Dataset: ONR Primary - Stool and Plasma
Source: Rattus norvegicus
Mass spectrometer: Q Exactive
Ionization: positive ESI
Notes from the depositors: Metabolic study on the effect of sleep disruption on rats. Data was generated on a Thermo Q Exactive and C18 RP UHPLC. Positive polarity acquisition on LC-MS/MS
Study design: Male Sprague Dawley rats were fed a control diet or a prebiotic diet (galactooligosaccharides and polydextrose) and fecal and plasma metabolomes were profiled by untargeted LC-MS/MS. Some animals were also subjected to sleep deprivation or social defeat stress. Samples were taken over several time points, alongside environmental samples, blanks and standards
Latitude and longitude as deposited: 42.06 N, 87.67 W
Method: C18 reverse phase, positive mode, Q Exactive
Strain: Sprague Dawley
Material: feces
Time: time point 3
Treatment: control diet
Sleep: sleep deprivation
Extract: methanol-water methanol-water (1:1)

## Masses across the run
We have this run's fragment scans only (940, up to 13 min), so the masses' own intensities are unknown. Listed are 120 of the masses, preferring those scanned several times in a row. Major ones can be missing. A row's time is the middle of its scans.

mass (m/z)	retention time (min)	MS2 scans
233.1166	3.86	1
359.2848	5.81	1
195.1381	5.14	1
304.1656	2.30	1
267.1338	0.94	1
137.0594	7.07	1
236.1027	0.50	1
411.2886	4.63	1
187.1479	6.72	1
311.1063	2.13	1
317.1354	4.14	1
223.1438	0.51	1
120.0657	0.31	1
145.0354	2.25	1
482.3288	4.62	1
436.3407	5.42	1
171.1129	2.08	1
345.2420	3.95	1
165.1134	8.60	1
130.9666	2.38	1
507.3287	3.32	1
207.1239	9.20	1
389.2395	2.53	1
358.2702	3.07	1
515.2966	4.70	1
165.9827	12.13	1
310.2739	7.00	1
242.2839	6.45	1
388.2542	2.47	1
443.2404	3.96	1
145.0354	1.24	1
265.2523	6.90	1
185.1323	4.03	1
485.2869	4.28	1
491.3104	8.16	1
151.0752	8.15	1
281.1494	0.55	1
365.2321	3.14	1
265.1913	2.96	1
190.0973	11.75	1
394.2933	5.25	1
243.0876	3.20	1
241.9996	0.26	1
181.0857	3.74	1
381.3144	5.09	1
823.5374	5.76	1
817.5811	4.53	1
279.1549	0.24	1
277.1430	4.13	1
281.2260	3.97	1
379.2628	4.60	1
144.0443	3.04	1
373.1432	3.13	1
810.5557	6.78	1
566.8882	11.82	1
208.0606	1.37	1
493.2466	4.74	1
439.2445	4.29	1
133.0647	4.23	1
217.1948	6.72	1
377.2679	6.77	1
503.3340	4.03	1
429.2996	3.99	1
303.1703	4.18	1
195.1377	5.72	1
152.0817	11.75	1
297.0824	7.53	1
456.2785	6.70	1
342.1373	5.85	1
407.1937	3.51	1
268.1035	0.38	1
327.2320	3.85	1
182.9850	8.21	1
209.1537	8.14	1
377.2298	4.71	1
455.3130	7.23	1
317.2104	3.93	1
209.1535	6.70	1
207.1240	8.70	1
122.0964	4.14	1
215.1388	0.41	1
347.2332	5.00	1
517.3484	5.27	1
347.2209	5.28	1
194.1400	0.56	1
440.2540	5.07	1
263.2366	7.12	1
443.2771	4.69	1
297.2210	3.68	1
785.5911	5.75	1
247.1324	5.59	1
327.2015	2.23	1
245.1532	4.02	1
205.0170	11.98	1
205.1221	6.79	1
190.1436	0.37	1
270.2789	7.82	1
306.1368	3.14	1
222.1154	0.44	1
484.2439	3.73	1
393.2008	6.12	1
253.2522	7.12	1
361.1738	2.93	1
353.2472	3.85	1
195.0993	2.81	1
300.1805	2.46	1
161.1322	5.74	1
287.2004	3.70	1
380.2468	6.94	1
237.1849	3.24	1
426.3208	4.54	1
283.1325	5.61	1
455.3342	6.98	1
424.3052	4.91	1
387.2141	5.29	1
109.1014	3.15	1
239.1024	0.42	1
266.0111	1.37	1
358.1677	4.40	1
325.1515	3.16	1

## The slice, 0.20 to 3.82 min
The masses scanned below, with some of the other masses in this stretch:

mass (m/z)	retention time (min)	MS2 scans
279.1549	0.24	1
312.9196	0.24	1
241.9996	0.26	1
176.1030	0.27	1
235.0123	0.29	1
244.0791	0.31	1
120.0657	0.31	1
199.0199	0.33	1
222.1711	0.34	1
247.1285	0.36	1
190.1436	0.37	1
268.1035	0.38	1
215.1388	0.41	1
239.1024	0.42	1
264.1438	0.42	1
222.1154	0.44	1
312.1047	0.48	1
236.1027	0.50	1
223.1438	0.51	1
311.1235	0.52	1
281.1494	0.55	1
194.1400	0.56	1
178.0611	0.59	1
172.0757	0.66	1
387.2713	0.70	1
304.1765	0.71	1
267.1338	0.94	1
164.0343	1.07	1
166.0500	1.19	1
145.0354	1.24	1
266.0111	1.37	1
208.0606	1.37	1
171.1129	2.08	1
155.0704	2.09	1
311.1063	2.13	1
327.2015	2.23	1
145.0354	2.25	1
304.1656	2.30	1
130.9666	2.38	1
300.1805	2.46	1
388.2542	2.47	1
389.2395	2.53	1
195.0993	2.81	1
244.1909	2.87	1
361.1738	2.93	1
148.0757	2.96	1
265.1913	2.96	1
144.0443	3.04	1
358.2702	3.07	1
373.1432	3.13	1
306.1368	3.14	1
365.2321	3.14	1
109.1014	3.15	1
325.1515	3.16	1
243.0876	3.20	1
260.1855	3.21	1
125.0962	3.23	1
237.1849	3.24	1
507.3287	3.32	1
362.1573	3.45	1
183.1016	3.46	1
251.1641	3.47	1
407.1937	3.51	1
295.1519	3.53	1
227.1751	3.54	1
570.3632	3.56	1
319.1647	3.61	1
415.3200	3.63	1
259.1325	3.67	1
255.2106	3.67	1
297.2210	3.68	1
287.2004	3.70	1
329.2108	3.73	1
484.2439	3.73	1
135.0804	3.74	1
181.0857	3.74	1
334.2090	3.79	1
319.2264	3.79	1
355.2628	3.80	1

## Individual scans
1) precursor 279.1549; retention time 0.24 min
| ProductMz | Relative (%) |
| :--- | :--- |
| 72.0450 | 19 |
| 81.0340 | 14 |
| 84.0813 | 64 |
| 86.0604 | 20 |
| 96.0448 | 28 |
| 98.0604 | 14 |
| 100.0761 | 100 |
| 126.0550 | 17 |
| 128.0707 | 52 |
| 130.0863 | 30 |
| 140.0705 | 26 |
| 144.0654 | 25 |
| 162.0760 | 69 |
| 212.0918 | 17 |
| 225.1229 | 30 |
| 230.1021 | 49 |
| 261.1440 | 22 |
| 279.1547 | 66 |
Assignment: Ion C11H23N2O6+, likely [M+H]+ of C11H22N2O6; structure open.
Fragment ions: 72.0450: C3H6NO+ | 81.0340: C5H5O+ | 84.0813: C5H10N+ (C6H13NO6 lost) | 86.0604: C4H8NO+ (C7H15NO5 lost) | 96.0448: C5H6NO+ | 98.0604: C5H8NO+ (C6H15NO5 lost) | 100.0761: C5H10NO+ (C6H13NO5 lost) | 126.0550: C6H8NO2+ | 128.0707: C6H10NO2+ (C5H13NO4 lost) | 130.0863: C6H12NO2+ (C5H11NO4 lost) | 140.0705: C7H10NO2+ | 144.0654: C6H10NO3+ (C5H13NO3 lost) | 162.0760: C6H12NO4+ (C5H11NO2 lost) | 212.0918: C10H14NO4+ | 225.1229: C11H17N2O3+ (3 H2O lost) | 230.1021: C10H16NO5+ | 261.1440: C11H21N2O5+ (H2O lost) | 279.1547: precursor
Ranked candidates for C11H22N2O6 [M+H]+: NC(CCCCNCC(=O)C(O)C(O)CO)C(=O)O (0.13) | not listed (0.87)

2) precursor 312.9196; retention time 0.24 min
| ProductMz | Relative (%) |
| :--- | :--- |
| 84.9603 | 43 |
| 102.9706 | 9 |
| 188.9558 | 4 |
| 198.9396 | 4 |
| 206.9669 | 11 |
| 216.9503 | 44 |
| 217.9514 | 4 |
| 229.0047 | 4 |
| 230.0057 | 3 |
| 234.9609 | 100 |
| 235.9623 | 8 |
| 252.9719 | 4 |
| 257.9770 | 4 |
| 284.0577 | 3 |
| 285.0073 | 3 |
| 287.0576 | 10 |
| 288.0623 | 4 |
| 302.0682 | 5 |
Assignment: Reads as inorganic or metal-containing ion.

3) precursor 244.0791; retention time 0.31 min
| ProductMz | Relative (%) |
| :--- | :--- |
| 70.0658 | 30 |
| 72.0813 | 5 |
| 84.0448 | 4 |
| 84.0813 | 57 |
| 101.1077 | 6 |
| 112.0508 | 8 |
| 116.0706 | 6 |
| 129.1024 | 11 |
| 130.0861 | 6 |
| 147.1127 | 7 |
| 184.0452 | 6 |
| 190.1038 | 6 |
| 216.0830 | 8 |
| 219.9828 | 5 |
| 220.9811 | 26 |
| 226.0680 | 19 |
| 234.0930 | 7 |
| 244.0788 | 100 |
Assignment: Ion C8H15NNaO6+, likely [M+Na]+ of C8H15NO6; structure open.
Fragment ions: 70.0658: C4H8N+ (C4H7NaO6 lost) | 72.0813: C4H10N+ (C4H5NaO6 lost) | 84.0448: C4H6NO+ (C4H9NaO5 lost) | 84.0813: C5H10N+ (C3H5NaO6 lost) | 116.0706: C5H10NO2+ (C3H5NaO4 lost) | 130.0861: C6H12NO2+ (C2H3NaO4 lost) | 226.0680: C8H13NNaO5+ (H2O lost) | 244.0788: precursor
Ranked candidates for C8H15NO6 [M+Na]+: CN(C=O)C1C(O)OC(CO)C(O)C1O (0.23) | N-acetylglucosamine, CC(=O)NC1C(O)OC(CO)C(O)C1O (0.08) | N-Acetyl-D-Mannosamine, CC(=O)NC(C=O)C(O)C(O)C(O)CO (0.04) | not listed (0.65)

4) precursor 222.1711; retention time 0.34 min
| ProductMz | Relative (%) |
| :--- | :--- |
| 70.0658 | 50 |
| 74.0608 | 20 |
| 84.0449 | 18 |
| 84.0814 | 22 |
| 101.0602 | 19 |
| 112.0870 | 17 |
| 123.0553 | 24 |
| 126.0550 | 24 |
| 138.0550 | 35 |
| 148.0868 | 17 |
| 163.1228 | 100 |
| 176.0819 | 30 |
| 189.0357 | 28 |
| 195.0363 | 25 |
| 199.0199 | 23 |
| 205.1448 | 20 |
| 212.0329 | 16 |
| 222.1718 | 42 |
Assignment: Composition C11H20N5+; not identified further. A better scan would help confirm this.

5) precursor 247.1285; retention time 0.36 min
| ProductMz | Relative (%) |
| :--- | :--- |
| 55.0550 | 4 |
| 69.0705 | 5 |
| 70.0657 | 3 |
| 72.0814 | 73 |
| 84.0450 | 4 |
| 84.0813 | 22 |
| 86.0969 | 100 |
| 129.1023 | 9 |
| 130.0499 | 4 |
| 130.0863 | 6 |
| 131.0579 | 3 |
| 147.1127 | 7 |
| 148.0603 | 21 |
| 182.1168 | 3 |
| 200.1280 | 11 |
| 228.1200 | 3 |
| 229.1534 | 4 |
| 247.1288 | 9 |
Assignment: Ion C10H19N2O5+, likely [M+H]+ of C10H18N2O5; structure open.
Fragment ions: 55.0550: C4H7+ (C6H12N2O5 lost) | 69.0705: C5H9+ (C5H10N2O5 lost) | 72.0814: C4H10N+ (C6H9NO5 lost) | 84.0813: C5H10N+ (C5H9NO5 lost) | 86.0969: C5H12N+ (C5H7NO5 lost) | 129.1023: C6H13N2O+ (C4H6O4 lost) | 130.0863: C6H12NO2+ (C4H7NO3 lost) | 147.1127: C6H15N2O2+ (C4H4O3 lost) | 148.0603: C5H10NO4+ (C5H9NO lost) | 247.1288: precursor

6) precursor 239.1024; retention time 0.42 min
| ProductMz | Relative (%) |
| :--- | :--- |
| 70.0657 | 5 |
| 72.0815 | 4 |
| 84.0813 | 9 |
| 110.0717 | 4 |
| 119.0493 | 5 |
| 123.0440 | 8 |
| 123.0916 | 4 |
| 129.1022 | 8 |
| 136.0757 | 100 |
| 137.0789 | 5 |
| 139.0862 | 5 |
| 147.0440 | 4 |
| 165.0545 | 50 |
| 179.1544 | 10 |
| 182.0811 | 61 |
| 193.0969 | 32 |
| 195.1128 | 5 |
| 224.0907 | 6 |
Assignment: Level 3: C11H14N2O4 | [M+H]+ | Gly-Tyr or isomer | NCC(=O)NC(Cc1ccc(O)cc1)C(=O)O.
Fragment ions: 70.0657: C4H8N+ (C7H7NO4 lost) | 72.0815: C4H10N+ (C7H5NO4 lost) | 84.0813: C5H10N+ (C6H5NO4 lost) | 119.0493: C8H7O+ (C3H8N2O3 lost) | 123.0440: C7H7O2+ (C4H8N2O2 lost) | 136.0757: C8H10NO+ (C3H5NO3 lost) | 147.0440: C9H7O2+ (C2H8N2O2 lost) | 165.0545: C9H9O3+ (C2H6N2O lost) | 182.0811: C9H12NO3+ (C2H3NO lost) | 193.0969: C10H13N2O2+ (CH2O2 lost)

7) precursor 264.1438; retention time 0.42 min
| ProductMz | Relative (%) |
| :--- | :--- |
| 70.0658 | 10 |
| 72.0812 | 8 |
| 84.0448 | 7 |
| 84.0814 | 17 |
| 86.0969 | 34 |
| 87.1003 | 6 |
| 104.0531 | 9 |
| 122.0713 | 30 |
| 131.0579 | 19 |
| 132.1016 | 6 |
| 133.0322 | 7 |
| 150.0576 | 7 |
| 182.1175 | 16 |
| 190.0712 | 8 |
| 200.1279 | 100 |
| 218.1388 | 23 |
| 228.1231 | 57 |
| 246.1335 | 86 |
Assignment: Ion C11H22NO6+, likely [M+H]+ of C11H21NO6; structure open.
Fragment ions: 70.0658: C4H8N+ (C7H14O6 lost) | 72.0812: C4H10N+ (C7H12O6 lost) | 84.0448: C4H6NO+ (C7H16O5 lost) | 84.0814: C5H10N+ (C6H12O6 lost) | 86.0969: C5H12N+ (C6H10O6 lost) | 132.1016: C6H14NO2+ (C5H8O4 lost) | 182.1175: C10H16NO2+ | 190.0712: C7H12NO5+ (C4H10O lost) | 200.1279: C10H18NO3+ (CH2O2 + H2O lost) | 218.1388: C10H20NO4+ (CH2O2 lost) | 228.1231: C11H18NO4+ (2 H2O lost) | 246.1335: C11H20NO5+ (H2O lost)
Ranked candidates for C11H21NO6 [M+H]+: CC(C)CC(NCC(=O)C(O)C(O)CO)C(=O)O (0.19) | CC(C)CC(NCC1(O)OCC(O)C1O)C(=O)O (in silico) (0.06) | not listed (0.75)

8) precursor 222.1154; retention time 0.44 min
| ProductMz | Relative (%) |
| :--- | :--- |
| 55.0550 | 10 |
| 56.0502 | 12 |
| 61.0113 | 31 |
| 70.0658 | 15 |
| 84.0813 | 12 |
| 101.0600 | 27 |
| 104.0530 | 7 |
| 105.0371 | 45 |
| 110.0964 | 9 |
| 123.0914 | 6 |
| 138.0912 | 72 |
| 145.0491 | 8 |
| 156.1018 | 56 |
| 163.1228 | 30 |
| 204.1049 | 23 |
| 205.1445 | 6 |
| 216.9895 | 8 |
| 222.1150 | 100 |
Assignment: Ion C9H20NO3S+, likely [M+H]+ of C9H19NO3S; structure open.
Fragment ions: 55.0550: C4H7+ (C5H13NO3S lost) | 56.0502: C3H6N+ (C6H14O3S lost) | 61.0113: C2H5S+ (C7H15NO3 lost) | 70.0658: C4H8N+ (C5H12O3S lost) | 84.0813: C5H10N+ (C4H10O3S lost) | 101.0600: C5H9O2+ (C4H11NOS lost) | 104.0530: C4H10NS+ (C5H10O3 lost) | 105.0371: C4H9OS+ (C5H11NO2 lost) | 110.0964: C7H12N+ | 138.0912: C8H12NO+ | 156.1018: C8H14NO2+ | 204.1049: C9H18NO2S+ (H2O lost) | 222.1150: precursor

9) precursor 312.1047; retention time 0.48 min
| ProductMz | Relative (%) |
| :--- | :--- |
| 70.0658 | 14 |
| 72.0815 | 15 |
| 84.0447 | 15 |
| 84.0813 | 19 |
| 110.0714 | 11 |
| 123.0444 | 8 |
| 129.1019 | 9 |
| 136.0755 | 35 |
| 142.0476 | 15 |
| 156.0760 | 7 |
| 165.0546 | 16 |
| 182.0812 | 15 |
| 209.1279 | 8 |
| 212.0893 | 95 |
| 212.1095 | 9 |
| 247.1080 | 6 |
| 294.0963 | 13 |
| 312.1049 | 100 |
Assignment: Ion C12H19NNaO7+, likely [M+Na]+ of C12H19NO7; structure open.
Fragment ions: 70.0658: C4H8N+ | 72.0815: C4H10N+ | 84.0447: C4H6NO+ | 84.0813: C5H10N+ | 123.0444: C7H7O2+ (C5H12NNaO5 lost) | 136.0755: C8H10NO+ (C4H9NaO6 lost) | 142.0476: C4H9NNaO3+ (C8H10O4 lost) | 165.0546: C9H9O3+ | 182.0812: C9H12NO3+ (C3H7NaO4 lost) | 212.0893: C8H15NNaO4+ (C4H4O3 lost) | 312.1049: precursor
Ranked candidates for C12H19NO7 [M+Na]+: O=C(O)CCCCCC(NC(=O)CCC(=O)O)C(=O)O (in silico) (0.15) | not listed (0.85)

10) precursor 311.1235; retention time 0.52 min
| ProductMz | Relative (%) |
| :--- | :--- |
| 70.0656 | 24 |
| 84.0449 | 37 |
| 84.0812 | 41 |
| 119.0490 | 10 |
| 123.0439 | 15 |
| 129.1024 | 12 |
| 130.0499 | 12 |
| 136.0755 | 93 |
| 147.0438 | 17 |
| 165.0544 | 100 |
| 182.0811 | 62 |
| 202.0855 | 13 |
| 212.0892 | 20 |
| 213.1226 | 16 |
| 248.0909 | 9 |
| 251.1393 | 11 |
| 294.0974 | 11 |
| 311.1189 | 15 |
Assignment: Formula C14H18N2O6, ion [M+H]+. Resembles Glutamyltyrosine (NC(CCC(O)=NC(Cc1ccc(O)cc1)C(=O)O)C(=O)O) but not peak for peak; possibly an isomer.
Fragment ions: 84.0449: C4H6NO+ | 119.0490: C8H7O+ (C6H12N2O5 lost) | 123.0439: C7H7O2+ (C7H12N2O4 lost) | 130.0499: C5H8NO3+ (C9H11NO3 lost) | 136.0755: C8H10NO+ (C6H9NO5 lost) | 147.0438: C9H7O2+ (C5H12N2O4 lost) | 165.0544: C9H9O3+ (C5H10N2O3 lost) | 182.0811: C9H12NO3+ (C5H7NO3 lost) | 202.0855: C12H12NO2+ (C2H7NO4 lost) | 248.0909: C13H14NO4+ (CH5NO2 lost) | 294.0974: C14H16NO6+ (NH3 lost)

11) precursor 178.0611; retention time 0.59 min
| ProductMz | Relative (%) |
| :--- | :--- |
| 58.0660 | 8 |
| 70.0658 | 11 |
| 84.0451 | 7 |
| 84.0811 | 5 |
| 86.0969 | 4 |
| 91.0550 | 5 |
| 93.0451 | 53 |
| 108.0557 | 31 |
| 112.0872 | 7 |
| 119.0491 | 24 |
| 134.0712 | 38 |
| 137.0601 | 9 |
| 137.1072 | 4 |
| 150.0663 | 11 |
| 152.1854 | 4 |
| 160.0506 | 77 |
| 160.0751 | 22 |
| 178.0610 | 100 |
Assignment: Composition C8H8N3O2+; not identified further.
Fragment ions: 84.0451: C4H6NO+ (C4H2N2O lost) | 91.0550: C7H7+ (CHN3O2 lost) | 93.0451: C5H5N2+ (C3H3NO2 lost) | 108.0557: C5H6N3+ (C3H2O2 lost) | 134.0712: C7H8N3+ (CO2 lost) | 150.0663: C7H8N3O+ (CO lost) | 160.0506: C8H6N3O+ (H2O lost) | 178.0610: precursor

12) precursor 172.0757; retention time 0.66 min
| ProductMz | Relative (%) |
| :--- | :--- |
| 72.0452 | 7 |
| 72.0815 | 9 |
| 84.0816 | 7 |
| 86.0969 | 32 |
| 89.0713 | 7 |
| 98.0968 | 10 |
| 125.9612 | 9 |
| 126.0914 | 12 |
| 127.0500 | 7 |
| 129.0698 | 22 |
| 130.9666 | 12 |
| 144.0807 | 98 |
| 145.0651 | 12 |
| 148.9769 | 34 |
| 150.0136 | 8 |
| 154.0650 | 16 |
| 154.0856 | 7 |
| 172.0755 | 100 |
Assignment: Composition C11H10NO+; not identified further.
Fragment ions: 72.0452: C3H6NO+ (C8H4 lost) | 129.0698: C10H9+ (HNCO lost) | 144.0807: C10H10N+ (CO lost) | 145.0651: C10H9O+ (HCN lost) | 154.0650: C11H8N+ (H2O lost) | 172.0755: precursor

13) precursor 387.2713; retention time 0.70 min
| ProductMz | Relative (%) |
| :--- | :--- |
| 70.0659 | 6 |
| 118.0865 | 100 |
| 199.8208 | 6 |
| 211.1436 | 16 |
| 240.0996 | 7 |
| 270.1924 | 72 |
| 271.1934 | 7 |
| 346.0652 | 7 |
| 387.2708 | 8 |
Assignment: Ion formula probably C17H35N6O4+.
Fragment ions: 70.0659: C4H8N+ | 118.0865: C5H12NO2+ | 211.1436: C11H19N2O2+ (C6H16N4O2 lost) | 270.1924: C12H24N5O2+ (C5H11NO2 lost) | 387.2708: precursor

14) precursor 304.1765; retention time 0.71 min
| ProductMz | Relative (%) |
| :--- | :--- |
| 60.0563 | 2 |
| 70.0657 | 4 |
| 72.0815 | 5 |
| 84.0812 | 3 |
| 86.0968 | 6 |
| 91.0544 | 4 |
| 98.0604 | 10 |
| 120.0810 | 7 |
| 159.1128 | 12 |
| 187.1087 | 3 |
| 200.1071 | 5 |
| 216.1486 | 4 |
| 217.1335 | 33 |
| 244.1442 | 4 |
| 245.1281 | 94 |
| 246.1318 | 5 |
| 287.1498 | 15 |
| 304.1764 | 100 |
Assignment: Composition C15H22N5O2+; not identified further.
Fragment ions: 70.0657: C4H8N+ | 72.0815: C4H10N+ | 86.0968: C5H12N+ | 98.0604: C5H8NO+ | 120.0810: C8H10N+ (C7H12N4O2 lost) | 159.1128: C7H15N2O2+ (C8H7N3 lost) | 200.1071: C13H14NO+ (C2H8N4O lost) | 217.1335: C13H17N2O+ (C2H5N3O lost) | 244.1442: C14H18N3O+ (CH4N2O lost) | 245.1281: C14H17N2O2+ (CH5N3 lost) | 287.1498: C15H19N4O2+ (NH3 lost) | 304.1764: precursor

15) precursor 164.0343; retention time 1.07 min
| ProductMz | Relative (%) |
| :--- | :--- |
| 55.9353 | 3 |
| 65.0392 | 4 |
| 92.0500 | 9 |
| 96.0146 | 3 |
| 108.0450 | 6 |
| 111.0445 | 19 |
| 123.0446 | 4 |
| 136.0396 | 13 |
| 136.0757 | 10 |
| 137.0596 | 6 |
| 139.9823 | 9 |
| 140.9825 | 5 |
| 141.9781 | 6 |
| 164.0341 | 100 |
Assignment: Neutral losses: CO to 136.0396. Low-mass fragments fit 108.0450 C6H6NO+, 92.0500 C6H6N+. No confident formula. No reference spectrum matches.

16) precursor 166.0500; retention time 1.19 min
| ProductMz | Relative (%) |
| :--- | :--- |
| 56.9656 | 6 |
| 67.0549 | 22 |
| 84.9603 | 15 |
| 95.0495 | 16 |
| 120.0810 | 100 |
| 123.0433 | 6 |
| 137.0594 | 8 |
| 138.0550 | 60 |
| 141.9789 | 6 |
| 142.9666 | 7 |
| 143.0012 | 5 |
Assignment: Composition C8H8NO3+; not identified further. A better scan would help confirm this. Much of the strong signal is not assigned to this ion.

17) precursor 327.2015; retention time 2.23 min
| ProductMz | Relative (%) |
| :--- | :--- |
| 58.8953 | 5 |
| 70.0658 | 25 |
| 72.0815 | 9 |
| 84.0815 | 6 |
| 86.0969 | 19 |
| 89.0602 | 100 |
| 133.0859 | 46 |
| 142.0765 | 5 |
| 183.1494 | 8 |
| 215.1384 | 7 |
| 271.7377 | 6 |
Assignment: Low-mass fragments fit 133.0859 C6H13O3+, 89.0602 C4H9O2+, 86.0969 C5H12N+. No confident formula. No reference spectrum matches.

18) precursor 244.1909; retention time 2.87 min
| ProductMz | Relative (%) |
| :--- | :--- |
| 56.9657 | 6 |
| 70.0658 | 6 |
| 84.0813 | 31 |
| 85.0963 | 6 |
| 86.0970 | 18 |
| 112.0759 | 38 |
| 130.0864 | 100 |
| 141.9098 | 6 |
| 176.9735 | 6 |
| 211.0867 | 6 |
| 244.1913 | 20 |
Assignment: Ion C13H26NO3+, likely [M+H]+ of C13H25NO3; structure open.
Fragment ions: 70.0658: C4H8N+ (C9H18O3 lost) | 84.0813: C5H10N+ (C8H16O3 lost) | 86.0970: C5H12N+ (C8H14O3 lost) | 112.0759: C6H10NO+ (C7H16O2 lost) | 130.0864: C6H12NO2+ (C7H14O lost) | 244.1913: precursor

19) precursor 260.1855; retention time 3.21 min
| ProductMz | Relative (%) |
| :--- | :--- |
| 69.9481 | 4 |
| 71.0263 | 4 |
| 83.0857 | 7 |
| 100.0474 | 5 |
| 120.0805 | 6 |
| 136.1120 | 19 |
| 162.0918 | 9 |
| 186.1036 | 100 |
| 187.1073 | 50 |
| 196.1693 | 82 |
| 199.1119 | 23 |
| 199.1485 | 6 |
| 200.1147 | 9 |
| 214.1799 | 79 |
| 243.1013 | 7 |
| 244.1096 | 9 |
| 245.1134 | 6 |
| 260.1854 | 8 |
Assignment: Composition C13H26NO4+; not identified further.
Fragment ions: 83.0857: C6H11+ (C7H15NO4 lost) | 120.0805: C8H10N+ | 136.1120: C9H14N+ | 162.0918: C10H12NO+ | 196.1693: C12H22NO+ (CH2O2 + H2O lost) | 214.1799: C12H24NO2+ (CH2O2 lost) | 260.1854: precursor

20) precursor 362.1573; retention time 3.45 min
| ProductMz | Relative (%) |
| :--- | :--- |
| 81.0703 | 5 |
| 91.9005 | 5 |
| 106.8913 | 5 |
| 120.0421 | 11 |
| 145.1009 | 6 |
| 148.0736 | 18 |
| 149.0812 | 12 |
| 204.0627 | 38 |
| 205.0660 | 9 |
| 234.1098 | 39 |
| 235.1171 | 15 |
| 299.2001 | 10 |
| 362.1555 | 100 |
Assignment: Ion formula probably C17H25NNaO6+.
Fragment ions: 81.0703: C6H9+ | 120.0421: C5H7NNaO+ | 145.1009: C11H13+ | 148.0736: C7H11NNaO+ | 149.0812: C6H13O4+ | 204.0627: C9H11NNaO3+ (C8H14O3 lost) | 234.1098: C11H17NNaO3+ (C6H8O3 lost) | 235.1171: C10H19O6+ (C7H6NNa lost) | 362.1555: precursor

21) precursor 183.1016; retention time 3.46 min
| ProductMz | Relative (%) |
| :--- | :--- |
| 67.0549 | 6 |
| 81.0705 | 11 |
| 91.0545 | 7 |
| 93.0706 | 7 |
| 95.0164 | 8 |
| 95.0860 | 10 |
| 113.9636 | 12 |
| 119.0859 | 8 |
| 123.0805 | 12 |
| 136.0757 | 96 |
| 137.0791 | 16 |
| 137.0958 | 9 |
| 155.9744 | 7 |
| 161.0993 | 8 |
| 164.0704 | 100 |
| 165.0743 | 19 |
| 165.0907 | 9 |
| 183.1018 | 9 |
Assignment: Ion formula probably C10H15O3+. Much of the strong signal is not assigned to this ion.

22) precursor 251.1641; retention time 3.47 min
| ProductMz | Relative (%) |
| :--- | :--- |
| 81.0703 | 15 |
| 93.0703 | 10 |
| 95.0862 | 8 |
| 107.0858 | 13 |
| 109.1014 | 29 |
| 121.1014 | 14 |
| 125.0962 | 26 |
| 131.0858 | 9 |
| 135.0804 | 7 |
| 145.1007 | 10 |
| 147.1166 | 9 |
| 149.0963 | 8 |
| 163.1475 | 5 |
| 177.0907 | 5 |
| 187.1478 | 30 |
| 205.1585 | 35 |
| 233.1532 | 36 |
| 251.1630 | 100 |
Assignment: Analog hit: Damsin | C=C1C(=O)OC2C1CCC(C)C1CCC(=O)C12C | [M+H]+ | delta +2.0157 | +H2. Formula C15H22O3, [M+H]+. The formula is firmer than the structure.
Fragment ions: 81.0703: C6H9+ (C9H14O3 lost) | 93.0703: C7H9+ (C8H14O3 lost) | 95.0862: C7H11+ (C8H12O3 lost) | 107.0858: C8H11+ (C7H12O3 lost) | 109.1014: C8H13+ (C7H10O3 lost) | 121.1014: C9H13+ (C6H10O3 lost) | 125.0962: C8H13O+ (C7H10O2 lost) | 131.0858: C10H11+ (C5H12O3 lost) | 135.0804: C9H11O+ (C6H12O2 lost) | 145.1007: C11H13+ (C4H10O3 lost) | 147.1166: C11H15+ (C4H8O3 lost) | 149.0963: C10H13O+ (C5H10O2 lost) | 163.1475: C12H19+ (C3H4O3 lost) | 177.0907: C11H13O2+ (C4H10O lost) | 187.1478: C14H19+ (CH2O2 + H2O lost) | 205.1585: C14H21O+ (CH2O2 lost) | 233.1532: C15H21O2+ (H2O lost) | 251.1630: precursor

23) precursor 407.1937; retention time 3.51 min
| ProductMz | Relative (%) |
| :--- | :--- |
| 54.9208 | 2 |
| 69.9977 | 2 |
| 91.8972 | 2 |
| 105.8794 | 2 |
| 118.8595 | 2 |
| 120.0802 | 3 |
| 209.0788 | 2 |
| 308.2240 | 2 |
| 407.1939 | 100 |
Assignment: Composition C22H28N2NaO4+; not identified further. This ion alone may not settle the call.

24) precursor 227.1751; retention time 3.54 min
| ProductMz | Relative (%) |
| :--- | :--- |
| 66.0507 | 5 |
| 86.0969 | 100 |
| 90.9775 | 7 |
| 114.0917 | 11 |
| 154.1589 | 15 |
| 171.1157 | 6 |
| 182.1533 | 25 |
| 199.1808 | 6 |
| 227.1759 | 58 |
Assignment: Ion C12H23N2O2+, likely [M+H]+ of C12H22N2O2; structure open.
Fragment ions: 86.0969: C5H12N+ (C7H11NO2 lost) | 114.0917: C6H12NO+ (C6H11NO lost) | 154.1589: C10H20N+ (C2H3NO2 lost) | 182.1533: C11H20NO+ (CH3NO lost) | 199.1808: C11H23N2O+ (CO lost) | 227.1759: precursor
Ranked candidates for C12H22N2O2 [M+H]+: Cyclo(L-leucyl-leucyl), CC(C)CC1NC(=O)C(CC(C)C)NC1=O (0.51) | Cyclo-(Leu-Ile), CCC(C)C1N=C(O)C(CC(C)C)N=C1O (0.04) | not listed (0.45)

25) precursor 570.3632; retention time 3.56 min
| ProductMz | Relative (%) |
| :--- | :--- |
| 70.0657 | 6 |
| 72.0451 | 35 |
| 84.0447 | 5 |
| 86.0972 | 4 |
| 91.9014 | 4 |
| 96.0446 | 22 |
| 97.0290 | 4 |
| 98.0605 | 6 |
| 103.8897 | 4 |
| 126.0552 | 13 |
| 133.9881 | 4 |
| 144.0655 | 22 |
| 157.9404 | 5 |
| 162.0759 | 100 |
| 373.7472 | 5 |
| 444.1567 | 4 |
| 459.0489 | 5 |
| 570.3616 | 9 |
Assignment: Ion C30H52NO9+, likely [M+H]+ of C30H51NO9; structure open. Likely class: Steroids and steroid derivatives.
Fragment ions: 70.0657: C4H8N+ | 72.0451: C3H6NO+ | 84.0447: C4H6NO+ | 96.0446: C5H6NO+ | 97.0290: C5H5O2+ | 98.0605: C5H8NO+ | 126.0552: C6H8NO2+ | 144.0655: C6H10NO3+ | 162.0759: C6H12NO4+ | 570.3616: precursor

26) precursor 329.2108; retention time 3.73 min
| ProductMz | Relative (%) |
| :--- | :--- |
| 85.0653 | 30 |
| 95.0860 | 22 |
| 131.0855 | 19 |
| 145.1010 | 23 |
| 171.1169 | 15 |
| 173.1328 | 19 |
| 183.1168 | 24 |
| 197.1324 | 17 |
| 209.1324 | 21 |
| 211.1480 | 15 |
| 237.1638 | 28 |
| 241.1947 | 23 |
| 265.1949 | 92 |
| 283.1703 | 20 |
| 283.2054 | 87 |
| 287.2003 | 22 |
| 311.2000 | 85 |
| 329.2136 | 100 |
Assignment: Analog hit: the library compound | CC1(C(=O)O)CCCC2(C)C1CCC13CC(CCC21)C1(CO)OC31 | [M+H-H2O]+ | delta +12.0000 | +C. That gives C21H29O3+. The scaffold is a hypothesis.
Fragment ions: 95.0860: C7H11+ | 131.0855: C10H11+ (C11H18O3 lost) | 145.1010: C11H13+ (C10H16O3 lost) | 171.1169: C13H15+ (C8H14O3 lost) | 173.1328: C13H17+ (C8H12O3 lost) | 183.1168: C14H15+ (C7H14O3 lost) | 197.1324: C15H17+ (C6H12O3 lost) | 209.1324: C16H17+ (C5H12O3 lost) | 211.1480: C16H19+ (C5H10O3 lost) | 237.1638: C18H21+ (C3H8O3 lost) | 241.1947: C18H25+ (C3H4O3 lost) | 265.1949: C20H25+ (CH2O2 + H2O lost) | 283.2054: C20H27O+ (CH2O2 lost) | 287.2003: C19H27O2+ (C2H2O lost) | 311.2000: C21H27O2+ (H2O lost) | 329.2136: precursor

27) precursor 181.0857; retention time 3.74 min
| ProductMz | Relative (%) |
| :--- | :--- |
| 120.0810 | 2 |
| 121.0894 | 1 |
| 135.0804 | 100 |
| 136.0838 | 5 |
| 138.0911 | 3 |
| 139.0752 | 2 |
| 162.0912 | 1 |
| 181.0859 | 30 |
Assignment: Ion C10H13O3+, likely [M+H]+ of C10H12O3; structure open.
Fragment ions: 135.0804: C9H11O+ (CH2O2 lost) | 181.0859: precursor

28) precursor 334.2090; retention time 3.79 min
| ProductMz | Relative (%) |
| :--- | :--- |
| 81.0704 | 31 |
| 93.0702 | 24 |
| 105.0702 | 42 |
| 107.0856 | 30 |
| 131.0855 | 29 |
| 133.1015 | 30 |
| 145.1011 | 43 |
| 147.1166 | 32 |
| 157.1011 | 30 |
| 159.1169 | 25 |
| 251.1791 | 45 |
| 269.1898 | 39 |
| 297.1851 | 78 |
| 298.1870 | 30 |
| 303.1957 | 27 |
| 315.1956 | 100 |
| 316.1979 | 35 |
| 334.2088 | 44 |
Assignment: Ion C20H29O4+, likely [M+H]+ of C20H28O4; structure open. The selected precursor is its M+1 isotope peak.

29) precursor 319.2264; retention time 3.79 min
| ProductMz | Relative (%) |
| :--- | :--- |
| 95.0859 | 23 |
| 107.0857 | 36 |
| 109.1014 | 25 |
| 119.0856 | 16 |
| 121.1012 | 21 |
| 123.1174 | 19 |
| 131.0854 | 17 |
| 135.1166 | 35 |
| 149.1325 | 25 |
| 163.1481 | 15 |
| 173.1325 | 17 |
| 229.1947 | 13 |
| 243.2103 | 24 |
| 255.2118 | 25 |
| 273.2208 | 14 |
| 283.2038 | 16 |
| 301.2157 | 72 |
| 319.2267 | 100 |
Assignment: Composition C20H31O3+; not identified further.
Fragment ions: 95.0859: C7H11+ | 107.0857: C8H11+ | 109.1014: C8H13+ | 119.0856: C9H11+ | 121.1012: C9H13+ (C11H18O3 lost) | 123.1174: C9H15+ (C11H16O3 lost) | 131.0854: C10H11+ (C10H20O3 lost) | 135.1166: C10H15+ (C10H16O3 lost) | 149.1325: C11H17+ (C9H14O3 lost) | 163.1481: C12H19+ (C8H12O3 lost) | 173.1325: C13H17+ (C7H14O3 lost) | 229.1947: C17H25+ (C3H6O3 lost) | 243.2103: C18H27+ (C2H4O3 lost) | 255.2118: C19H27+ (CH2O2 + H2O lost) | 273.2208: C19H29O+ (CH2O2 lost) | 301.2157: C20H29O2+ (H2O lost) | 319.2267: precursor

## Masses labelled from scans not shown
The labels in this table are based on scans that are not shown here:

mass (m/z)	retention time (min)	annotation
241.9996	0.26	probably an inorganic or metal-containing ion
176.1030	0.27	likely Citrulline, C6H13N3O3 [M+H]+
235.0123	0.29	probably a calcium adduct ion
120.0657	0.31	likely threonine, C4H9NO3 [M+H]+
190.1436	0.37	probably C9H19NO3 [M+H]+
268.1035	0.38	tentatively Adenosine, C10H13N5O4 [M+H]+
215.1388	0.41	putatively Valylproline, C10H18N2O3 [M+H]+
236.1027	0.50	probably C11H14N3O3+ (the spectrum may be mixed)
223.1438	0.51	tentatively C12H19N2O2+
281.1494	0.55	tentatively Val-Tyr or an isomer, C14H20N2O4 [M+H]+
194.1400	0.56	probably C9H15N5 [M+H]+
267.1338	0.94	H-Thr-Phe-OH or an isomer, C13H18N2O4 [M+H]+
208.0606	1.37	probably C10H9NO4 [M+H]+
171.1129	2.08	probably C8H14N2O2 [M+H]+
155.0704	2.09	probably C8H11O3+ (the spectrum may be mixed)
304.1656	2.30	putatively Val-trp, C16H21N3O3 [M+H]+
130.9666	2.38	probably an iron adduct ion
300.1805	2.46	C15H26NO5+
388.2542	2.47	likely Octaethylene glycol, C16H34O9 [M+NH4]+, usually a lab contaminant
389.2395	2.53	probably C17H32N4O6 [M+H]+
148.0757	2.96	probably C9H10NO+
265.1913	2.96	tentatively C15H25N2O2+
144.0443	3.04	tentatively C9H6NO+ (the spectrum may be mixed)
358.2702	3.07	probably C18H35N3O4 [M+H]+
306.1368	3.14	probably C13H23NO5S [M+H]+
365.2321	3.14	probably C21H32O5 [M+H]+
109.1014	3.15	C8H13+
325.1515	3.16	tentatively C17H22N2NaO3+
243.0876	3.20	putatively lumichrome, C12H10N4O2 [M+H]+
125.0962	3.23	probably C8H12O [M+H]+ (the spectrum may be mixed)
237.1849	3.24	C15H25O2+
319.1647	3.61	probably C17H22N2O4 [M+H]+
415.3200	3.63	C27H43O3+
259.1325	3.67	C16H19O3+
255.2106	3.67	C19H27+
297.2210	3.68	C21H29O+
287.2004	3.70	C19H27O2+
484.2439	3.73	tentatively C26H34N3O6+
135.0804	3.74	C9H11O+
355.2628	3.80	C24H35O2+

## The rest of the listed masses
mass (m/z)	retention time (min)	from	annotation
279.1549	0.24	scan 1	probably C11H22N2O6 [M+H]+
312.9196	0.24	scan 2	probably an inorganic or metal-containing ion
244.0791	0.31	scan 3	probably C8H15NO6 [M+Na]+
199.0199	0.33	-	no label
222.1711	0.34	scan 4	probably C11H20N5+
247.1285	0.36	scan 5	probably C10H18N2O5 [M+H]+
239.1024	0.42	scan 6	tentatively Gly-Tyr or an isomer, C11H14N2O4 [M+H]+
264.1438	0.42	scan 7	probably C11H21NO6 [M+H]+
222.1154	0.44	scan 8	probably C9H19NO3S [M+H]+
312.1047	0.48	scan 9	probably C12H19NO7 [M+Na]+
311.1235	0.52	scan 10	tentatively Glutamyltyrosine or an isomer, C14H18N2O6 [M+H]+
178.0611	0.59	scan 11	C8H8N3O2+
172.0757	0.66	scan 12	C11H10NO+
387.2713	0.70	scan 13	tentatively C17H35N6O4+
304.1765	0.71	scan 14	C15H22N5O2+
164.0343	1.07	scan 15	no label
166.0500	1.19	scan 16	probably C8H8NO3+ (the spectrum may be mixed)
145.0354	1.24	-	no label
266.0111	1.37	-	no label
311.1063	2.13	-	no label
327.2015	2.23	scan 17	no label
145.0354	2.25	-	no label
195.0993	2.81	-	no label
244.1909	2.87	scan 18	probably C13H25NO3 [M+H]+
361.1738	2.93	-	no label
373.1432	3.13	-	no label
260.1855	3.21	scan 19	C13H26NO4+
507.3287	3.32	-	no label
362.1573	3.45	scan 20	tentatively C17H25NNaO6+
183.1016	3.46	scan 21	tentatively C10H15O3+ (the spectrum may be mixed)
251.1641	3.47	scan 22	probably C15H22O3 [M+H]+
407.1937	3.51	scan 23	probably C22H28N2NaO4+
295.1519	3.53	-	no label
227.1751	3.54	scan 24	probably C12H22N2O2 [M+H]+
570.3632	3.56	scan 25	probably C30H51NO9 [M+H]+
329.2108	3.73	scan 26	C21H29O3+
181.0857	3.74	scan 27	probably C10H12O3 [M+H]+
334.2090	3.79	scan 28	perhaps an isotope peak of C20H29O4+
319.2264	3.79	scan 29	C20H31O3+